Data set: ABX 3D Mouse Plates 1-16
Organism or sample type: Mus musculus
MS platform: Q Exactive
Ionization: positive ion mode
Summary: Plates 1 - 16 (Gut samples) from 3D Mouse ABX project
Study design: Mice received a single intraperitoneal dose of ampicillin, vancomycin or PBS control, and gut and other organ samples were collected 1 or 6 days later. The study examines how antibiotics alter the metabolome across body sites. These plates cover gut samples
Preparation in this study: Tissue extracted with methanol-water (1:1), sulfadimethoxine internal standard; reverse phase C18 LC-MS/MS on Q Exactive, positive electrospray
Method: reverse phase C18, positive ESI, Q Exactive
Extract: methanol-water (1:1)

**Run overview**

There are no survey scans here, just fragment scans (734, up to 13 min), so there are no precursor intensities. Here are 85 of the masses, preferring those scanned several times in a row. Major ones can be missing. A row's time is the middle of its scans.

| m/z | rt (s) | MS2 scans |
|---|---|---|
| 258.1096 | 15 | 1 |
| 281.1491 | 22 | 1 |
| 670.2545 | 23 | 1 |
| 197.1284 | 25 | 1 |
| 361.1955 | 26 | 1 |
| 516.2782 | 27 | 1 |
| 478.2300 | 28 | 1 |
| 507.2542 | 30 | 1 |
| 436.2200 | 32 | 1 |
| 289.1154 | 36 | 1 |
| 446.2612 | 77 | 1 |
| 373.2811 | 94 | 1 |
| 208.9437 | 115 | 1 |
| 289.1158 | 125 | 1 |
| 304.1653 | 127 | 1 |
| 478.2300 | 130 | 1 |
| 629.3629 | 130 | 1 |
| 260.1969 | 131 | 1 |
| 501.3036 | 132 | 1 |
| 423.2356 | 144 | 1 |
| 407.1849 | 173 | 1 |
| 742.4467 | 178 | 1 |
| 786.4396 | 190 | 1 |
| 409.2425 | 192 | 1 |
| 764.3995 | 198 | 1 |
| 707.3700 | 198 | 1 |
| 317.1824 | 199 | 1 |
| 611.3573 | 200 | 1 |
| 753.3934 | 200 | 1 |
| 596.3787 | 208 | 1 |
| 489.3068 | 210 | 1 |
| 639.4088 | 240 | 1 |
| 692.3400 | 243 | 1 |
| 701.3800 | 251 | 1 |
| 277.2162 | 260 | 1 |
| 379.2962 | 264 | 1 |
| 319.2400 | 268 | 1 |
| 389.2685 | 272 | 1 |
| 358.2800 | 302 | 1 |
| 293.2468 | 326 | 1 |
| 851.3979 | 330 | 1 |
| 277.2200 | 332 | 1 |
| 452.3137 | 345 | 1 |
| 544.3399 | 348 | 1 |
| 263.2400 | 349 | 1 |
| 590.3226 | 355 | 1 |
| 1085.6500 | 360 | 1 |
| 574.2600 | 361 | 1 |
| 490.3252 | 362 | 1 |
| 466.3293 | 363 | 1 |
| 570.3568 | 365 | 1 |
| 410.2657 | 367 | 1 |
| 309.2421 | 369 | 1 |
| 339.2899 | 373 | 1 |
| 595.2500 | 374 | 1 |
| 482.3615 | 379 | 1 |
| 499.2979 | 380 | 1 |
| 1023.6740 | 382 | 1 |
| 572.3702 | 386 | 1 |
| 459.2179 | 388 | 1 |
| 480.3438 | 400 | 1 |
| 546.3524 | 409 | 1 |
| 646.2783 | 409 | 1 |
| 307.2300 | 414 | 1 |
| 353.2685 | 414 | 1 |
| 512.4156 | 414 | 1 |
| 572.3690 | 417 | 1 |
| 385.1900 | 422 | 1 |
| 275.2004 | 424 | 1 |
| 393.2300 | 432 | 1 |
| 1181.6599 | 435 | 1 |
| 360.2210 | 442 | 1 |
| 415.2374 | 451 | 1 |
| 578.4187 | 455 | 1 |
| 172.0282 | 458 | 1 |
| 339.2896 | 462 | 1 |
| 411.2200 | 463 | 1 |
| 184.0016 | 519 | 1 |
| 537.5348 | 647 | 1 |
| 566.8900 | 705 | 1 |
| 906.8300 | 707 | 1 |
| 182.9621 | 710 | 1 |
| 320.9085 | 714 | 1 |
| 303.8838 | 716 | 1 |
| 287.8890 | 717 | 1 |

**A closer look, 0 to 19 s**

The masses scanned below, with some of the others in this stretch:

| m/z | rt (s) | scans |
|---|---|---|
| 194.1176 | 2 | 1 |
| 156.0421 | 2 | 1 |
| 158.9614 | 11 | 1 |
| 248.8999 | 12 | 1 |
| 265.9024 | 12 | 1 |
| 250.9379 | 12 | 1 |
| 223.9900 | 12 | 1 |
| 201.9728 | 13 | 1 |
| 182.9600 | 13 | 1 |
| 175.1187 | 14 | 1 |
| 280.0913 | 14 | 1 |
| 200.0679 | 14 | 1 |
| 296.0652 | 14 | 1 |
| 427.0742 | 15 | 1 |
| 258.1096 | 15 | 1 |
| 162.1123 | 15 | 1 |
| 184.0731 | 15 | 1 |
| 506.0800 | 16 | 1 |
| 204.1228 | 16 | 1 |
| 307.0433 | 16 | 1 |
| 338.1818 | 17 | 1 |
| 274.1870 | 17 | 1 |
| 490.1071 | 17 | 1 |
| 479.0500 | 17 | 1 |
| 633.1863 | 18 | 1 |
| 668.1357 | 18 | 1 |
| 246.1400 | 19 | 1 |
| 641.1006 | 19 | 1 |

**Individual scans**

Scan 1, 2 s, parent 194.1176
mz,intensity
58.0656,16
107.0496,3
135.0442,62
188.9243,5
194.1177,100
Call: Tentatively (4-carboxyphenyl)methyl-trimethylazanium, C[N+](C)(C)Cc1ccc(C(=O)O)cc1 (C11H16NO2, [M]+). Estimated probability 0.58.
Peak formulas, by exact mass:
58.0656 C3H8N+
107.0496 C7H7O+ (loss of C4H9NO)
135.0442 C8H7O2+ (loss of C3H9N)
194.1177 C11H16NO2+ (precursor)
Structure candidates for C11H16NO2 [M]+, most likely first:
(4-carboxyphenyl)methyl-trimethylazanium, C[N+](C)(C)Cc1ccc(C(=O)O)cc1, p=58%
(3-carboxyphenyl)methyl-trimethylazanium, C[N+](C)(C)Cc1cccc(C(=O)O)c1, p=6%
something else, p=36%

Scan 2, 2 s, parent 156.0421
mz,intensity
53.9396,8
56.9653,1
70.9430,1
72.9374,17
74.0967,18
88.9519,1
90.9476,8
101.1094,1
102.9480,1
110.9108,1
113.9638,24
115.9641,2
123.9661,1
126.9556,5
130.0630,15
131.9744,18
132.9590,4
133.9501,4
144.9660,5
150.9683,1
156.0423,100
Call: Reads as inorganic or metal-containing ion. A better scan would help confirm this. Estimated probability 0.78.

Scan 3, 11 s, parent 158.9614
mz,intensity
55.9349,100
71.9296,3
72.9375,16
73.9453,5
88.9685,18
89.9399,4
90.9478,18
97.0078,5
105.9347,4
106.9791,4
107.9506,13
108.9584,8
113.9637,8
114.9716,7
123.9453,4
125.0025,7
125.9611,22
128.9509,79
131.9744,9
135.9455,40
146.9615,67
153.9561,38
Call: Reads as salt cluster ion. Estimated probability 0.80.

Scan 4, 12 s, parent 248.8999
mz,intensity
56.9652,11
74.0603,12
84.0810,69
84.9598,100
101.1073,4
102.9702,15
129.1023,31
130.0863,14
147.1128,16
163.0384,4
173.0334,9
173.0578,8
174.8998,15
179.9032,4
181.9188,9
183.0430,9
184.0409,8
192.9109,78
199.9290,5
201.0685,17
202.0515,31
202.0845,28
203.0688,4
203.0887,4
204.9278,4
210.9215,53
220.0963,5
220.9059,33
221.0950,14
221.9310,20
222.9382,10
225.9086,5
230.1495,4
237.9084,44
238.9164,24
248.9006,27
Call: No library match. No confident formula. Neutral losses: CO to 220.9059, C2H2O3 to 174.8998.

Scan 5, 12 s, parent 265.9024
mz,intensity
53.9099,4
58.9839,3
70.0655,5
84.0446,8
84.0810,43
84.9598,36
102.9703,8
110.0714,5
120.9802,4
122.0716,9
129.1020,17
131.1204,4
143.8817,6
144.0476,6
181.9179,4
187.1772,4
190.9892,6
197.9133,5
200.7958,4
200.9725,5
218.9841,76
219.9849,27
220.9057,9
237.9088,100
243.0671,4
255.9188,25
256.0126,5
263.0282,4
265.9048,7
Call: Reads as inorganic or metal-containing ion. Estimated probability 0.80.

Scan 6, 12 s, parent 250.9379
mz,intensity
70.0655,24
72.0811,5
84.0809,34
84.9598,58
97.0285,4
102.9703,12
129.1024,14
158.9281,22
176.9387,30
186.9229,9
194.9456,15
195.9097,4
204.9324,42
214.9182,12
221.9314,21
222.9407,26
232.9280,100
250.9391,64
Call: Reads as inorganic or metal-containing ion. Estimated probability 0.80.

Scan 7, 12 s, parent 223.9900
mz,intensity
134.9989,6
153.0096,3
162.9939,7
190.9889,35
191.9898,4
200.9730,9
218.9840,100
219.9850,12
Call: Reads as metal adduct ion. Estimated probability 0.58.

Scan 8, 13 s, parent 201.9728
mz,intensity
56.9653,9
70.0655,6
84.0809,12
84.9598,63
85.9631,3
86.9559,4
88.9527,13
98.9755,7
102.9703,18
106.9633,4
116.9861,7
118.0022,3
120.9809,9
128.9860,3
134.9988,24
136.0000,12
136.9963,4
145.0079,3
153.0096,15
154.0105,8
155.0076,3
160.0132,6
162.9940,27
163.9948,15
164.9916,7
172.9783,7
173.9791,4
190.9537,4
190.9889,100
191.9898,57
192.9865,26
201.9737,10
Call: Likely calcium adduct ion: CaC9H5NCl+. Estimated probability 0.64.

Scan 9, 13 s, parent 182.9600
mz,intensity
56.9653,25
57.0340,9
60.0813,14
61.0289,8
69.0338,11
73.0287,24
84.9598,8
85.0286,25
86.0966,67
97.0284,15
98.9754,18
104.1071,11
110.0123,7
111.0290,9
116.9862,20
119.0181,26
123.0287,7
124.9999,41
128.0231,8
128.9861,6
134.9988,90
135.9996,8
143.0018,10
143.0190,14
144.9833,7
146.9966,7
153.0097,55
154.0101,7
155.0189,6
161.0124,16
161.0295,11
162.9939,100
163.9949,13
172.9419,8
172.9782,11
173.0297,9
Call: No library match. No confident formula.

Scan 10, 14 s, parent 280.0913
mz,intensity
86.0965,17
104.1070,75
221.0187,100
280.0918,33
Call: [M+Na]+ of C8H20NO6P: Glycero-3-phosphocholine, C[N+](C)(C)CCOP(=O)([O-])OCC(O)CO. Estimated probability 0.98. Class: Glycerophospholipids.
Peak formulas, by exact mass:
86.0965 C5H12N+
104.1070 C5H14NO+ choline
221.0187 C5H11NaO6P+ from *CCOP(=O)([O-])OCC(O)CO
280.0918 C8H20NNaO6P+ (precursor)
Structure candidates for C8H20NO6P [M+Na]+, most likely first:
Glycero-3-phosphocholine, C[N+](C)(C)CCOP(=O)([O-])OCC(O)CO, p=98%
something else, p=2%

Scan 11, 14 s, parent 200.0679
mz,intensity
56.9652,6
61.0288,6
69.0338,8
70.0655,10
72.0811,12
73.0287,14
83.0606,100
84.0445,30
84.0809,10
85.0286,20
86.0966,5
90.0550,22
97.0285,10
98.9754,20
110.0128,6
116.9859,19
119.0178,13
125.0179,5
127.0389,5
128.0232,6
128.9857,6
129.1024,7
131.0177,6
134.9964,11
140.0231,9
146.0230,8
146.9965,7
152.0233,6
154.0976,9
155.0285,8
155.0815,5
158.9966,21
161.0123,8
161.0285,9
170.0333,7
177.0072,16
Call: Tentative composition C7H15KNO3+. This ion alone may not settle the call. Some main peaks are unassigned, so the spectrum may be mixed.

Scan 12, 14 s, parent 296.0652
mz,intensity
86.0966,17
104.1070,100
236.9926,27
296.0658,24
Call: Appears at about the same time as scan 10, and the two masses fit one molecule, C8H20NO6P, as [M+Na]+ there and [M+K]+ here. Likely Glycero-3-phosphocholine, C[N+](C)(C)CCOP(=O)([O-])OCC(O)CO (C8H20NO6P, [M+K]+). Estimated probability 0.87. Class: Glycerophospholipids.
Peak formulas, by exact mass:
86.0966 C5H12N+
104.1070 C5H14NO+ choline
236.9926 C5H11KO6P+ from *CCOP(=O)([O-])OCC(O)CO
296.0658 C8H20KNO6P+ (precursor)
Structure candidates for C8H20NO6P [M+K]+, most likely first:
Glycero-3-phosphocholine, C[N+](C)(C)CCOP(=O)([O-])OCC(O)CO, p=87%
something else, p=13%

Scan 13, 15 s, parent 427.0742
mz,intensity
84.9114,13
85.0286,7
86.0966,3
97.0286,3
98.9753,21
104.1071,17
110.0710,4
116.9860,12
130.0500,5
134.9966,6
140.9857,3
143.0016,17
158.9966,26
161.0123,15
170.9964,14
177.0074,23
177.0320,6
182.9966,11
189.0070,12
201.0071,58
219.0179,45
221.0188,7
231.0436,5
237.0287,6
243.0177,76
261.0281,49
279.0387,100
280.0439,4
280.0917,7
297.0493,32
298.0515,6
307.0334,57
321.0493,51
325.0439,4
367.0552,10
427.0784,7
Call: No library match. No confident formula. Fragments with one fitting formula: 104.1071 C5H14NO+, 85.0286 C4H5O2+. Commonly read as 104.1071 (choline), though other structures fit.

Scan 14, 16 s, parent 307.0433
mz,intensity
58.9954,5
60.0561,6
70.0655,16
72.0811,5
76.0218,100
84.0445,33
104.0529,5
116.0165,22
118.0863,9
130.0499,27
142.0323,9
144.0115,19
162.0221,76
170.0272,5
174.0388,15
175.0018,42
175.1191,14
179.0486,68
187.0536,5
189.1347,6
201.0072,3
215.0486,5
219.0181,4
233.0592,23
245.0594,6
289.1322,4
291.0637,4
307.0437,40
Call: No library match. No confident formula. Neutral losses: C5H8O4 to 175.0018. Fragments with one fitting formula: 130.0499 C5H8NO3+, 84.0445 C4H6NO+, 72.0811 C4H10N+, 70.0655 C4H8N+. Commonly read as 84.0445 (glutamate or glutamine fragment), 70.0655 (proline immonium), though other structures fit.

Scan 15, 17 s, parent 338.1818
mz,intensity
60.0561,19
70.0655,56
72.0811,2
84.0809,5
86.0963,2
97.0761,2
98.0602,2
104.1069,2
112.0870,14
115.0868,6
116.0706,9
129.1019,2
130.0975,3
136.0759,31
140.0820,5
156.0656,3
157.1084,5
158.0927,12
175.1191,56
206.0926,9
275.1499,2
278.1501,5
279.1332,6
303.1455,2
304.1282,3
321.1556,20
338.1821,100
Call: [M+H]+ of C15H23N5O4; probably Kyotorphin, N=C(N)NCCCC(NC(=O)C(N)Cc1ccc(O)cc1)C(=O)O or a near isomer. Estimated probability 0.80. Class: Carboxylic acids and derivatives.
Peak formulas, by exact mass:
70.0655 C4H8N+
84.0809 C5H10N+
86.0963 C5H12N+
112.0870 C5H10N3+
115.0868 C5H11N2O+
116.0706 C5H10NO2+
130.0975 C5H12N3O+
136.0759 C8H10NO+
140.0820 C6H10N3O+
156.0656 C7H10NO3+
157.1084 C6H13N4O+
158.0927 C6H12N3O2+
175.1191 C6H15N4O2+
206.0926 C10H12N3O2+
278.1501 C14H20N3O3+ (loss of CH4N2O)
303.1455 C15H19N4O3+ (loss of H2O + NH3)
321.1556 C15H21N4O4+ (loss of NH3)
338.1821 C15H24N5O4+ (precursor)

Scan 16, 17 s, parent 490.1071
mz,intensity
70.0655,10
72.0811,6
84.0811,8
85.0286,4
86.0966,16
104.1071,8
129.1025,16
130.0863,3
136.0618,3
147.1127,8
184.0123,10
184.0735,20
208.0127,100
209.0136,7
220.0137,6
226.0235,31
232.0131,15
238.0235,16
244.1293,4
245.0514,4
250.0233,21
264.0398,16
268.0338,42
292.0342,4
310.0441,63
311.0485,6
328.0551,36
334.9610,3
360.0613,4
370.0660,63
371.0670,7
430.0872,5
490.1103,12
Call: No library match. No confident formula. Neutral losses: C6H10O5 to 328.0551, C6H12O6 to 310.0441. Fragments with one fitting formula: 147.1127 C6H15N2O2+, 129.1025 C6H13N2O+, 104.1071 C5H14NO+, 86.0966 C5H12N+, 84.0811 C5H10N+, 72.0811 C4H10N+, 70.0655 C4H8N+.

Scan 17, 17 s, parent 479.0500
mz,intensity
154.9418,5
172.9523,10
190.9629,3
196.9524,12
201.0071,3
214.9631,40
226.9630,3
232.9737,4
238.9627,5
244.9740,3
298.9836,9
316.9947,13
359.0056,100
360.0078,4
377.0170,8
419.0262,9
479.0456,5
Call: Reads as inorganic or metal-containing ion. A better scan would help confirm this. Estimated probability 0.78.

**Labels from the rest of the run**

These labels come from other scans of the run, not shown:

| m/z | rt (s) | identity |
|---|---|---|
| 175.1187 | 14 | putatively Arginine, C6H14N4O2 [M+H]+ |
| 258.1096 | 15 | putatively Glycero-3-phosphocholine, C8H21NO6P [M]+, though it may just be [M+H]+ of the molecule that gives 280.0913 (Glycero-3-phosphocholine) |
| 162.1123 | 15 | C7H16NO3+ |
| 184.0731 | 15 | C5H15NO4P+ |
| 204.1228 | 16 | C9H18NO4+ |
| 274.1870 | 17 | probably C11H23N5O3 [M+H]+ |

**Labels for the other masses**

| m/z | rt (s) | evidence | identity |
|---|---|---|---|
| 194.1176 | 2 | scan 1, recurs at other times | tentatively (4-carboxyphenyl)methyl-trimethylazanium, C11H16NO2 [M]+, usually a lab contaminant (perhaps background, or a peak's tail) |
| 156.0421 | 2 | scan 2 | probably an inorganic or metal-containing ion |
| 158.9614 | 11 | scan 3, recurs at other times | probably a salt cluster ion (perhaps background, or a peak's tail) |
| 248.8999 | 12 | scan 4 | not assigned |
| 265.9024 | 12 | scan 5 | probably an inorganic or metal-containing ion |
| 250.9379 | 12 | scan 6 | probably an inorganic or metal-containing ion |
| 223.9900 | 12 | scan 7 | probably a metal adduct ion |
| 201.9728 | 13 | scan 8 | probably a calcium adduct ion |
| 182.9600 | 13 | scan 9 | not assigned |
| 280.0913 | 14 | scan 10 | Glycero-3-phosphocholine, C8H20NO6P [M+Na]+ |
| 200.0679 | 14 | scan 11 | tentatively C7H15KNO3+ (the spectrum may be mixed) |
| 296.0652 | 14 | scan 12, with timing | probably [M+K]+ of the molecule that gives 280.0913 (Glycero-3-phosphocholine) |
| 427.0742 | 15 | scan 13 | not assigned |
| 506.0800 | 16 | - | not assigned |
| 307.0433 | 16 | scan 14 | not assigned |
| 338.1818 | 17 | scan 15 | likely Kyotorphin or an isomer, C15H23N5O4 [M+H]+ |
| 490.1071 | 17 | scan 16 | not assigned |
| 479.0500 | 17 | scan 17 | probably an inorganic or metal-containing ion |
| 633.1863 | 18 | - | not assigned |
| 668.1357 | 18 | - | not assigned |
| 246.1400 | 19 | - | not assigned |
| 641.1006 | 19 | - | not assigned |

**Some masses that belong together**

- At 14 s, 2 masses probably come from one molecule, Glycero-3-phosphocholine (C8H20NO6P): 280.0913 [M+Na]+ and 296.0652 [M+K]+.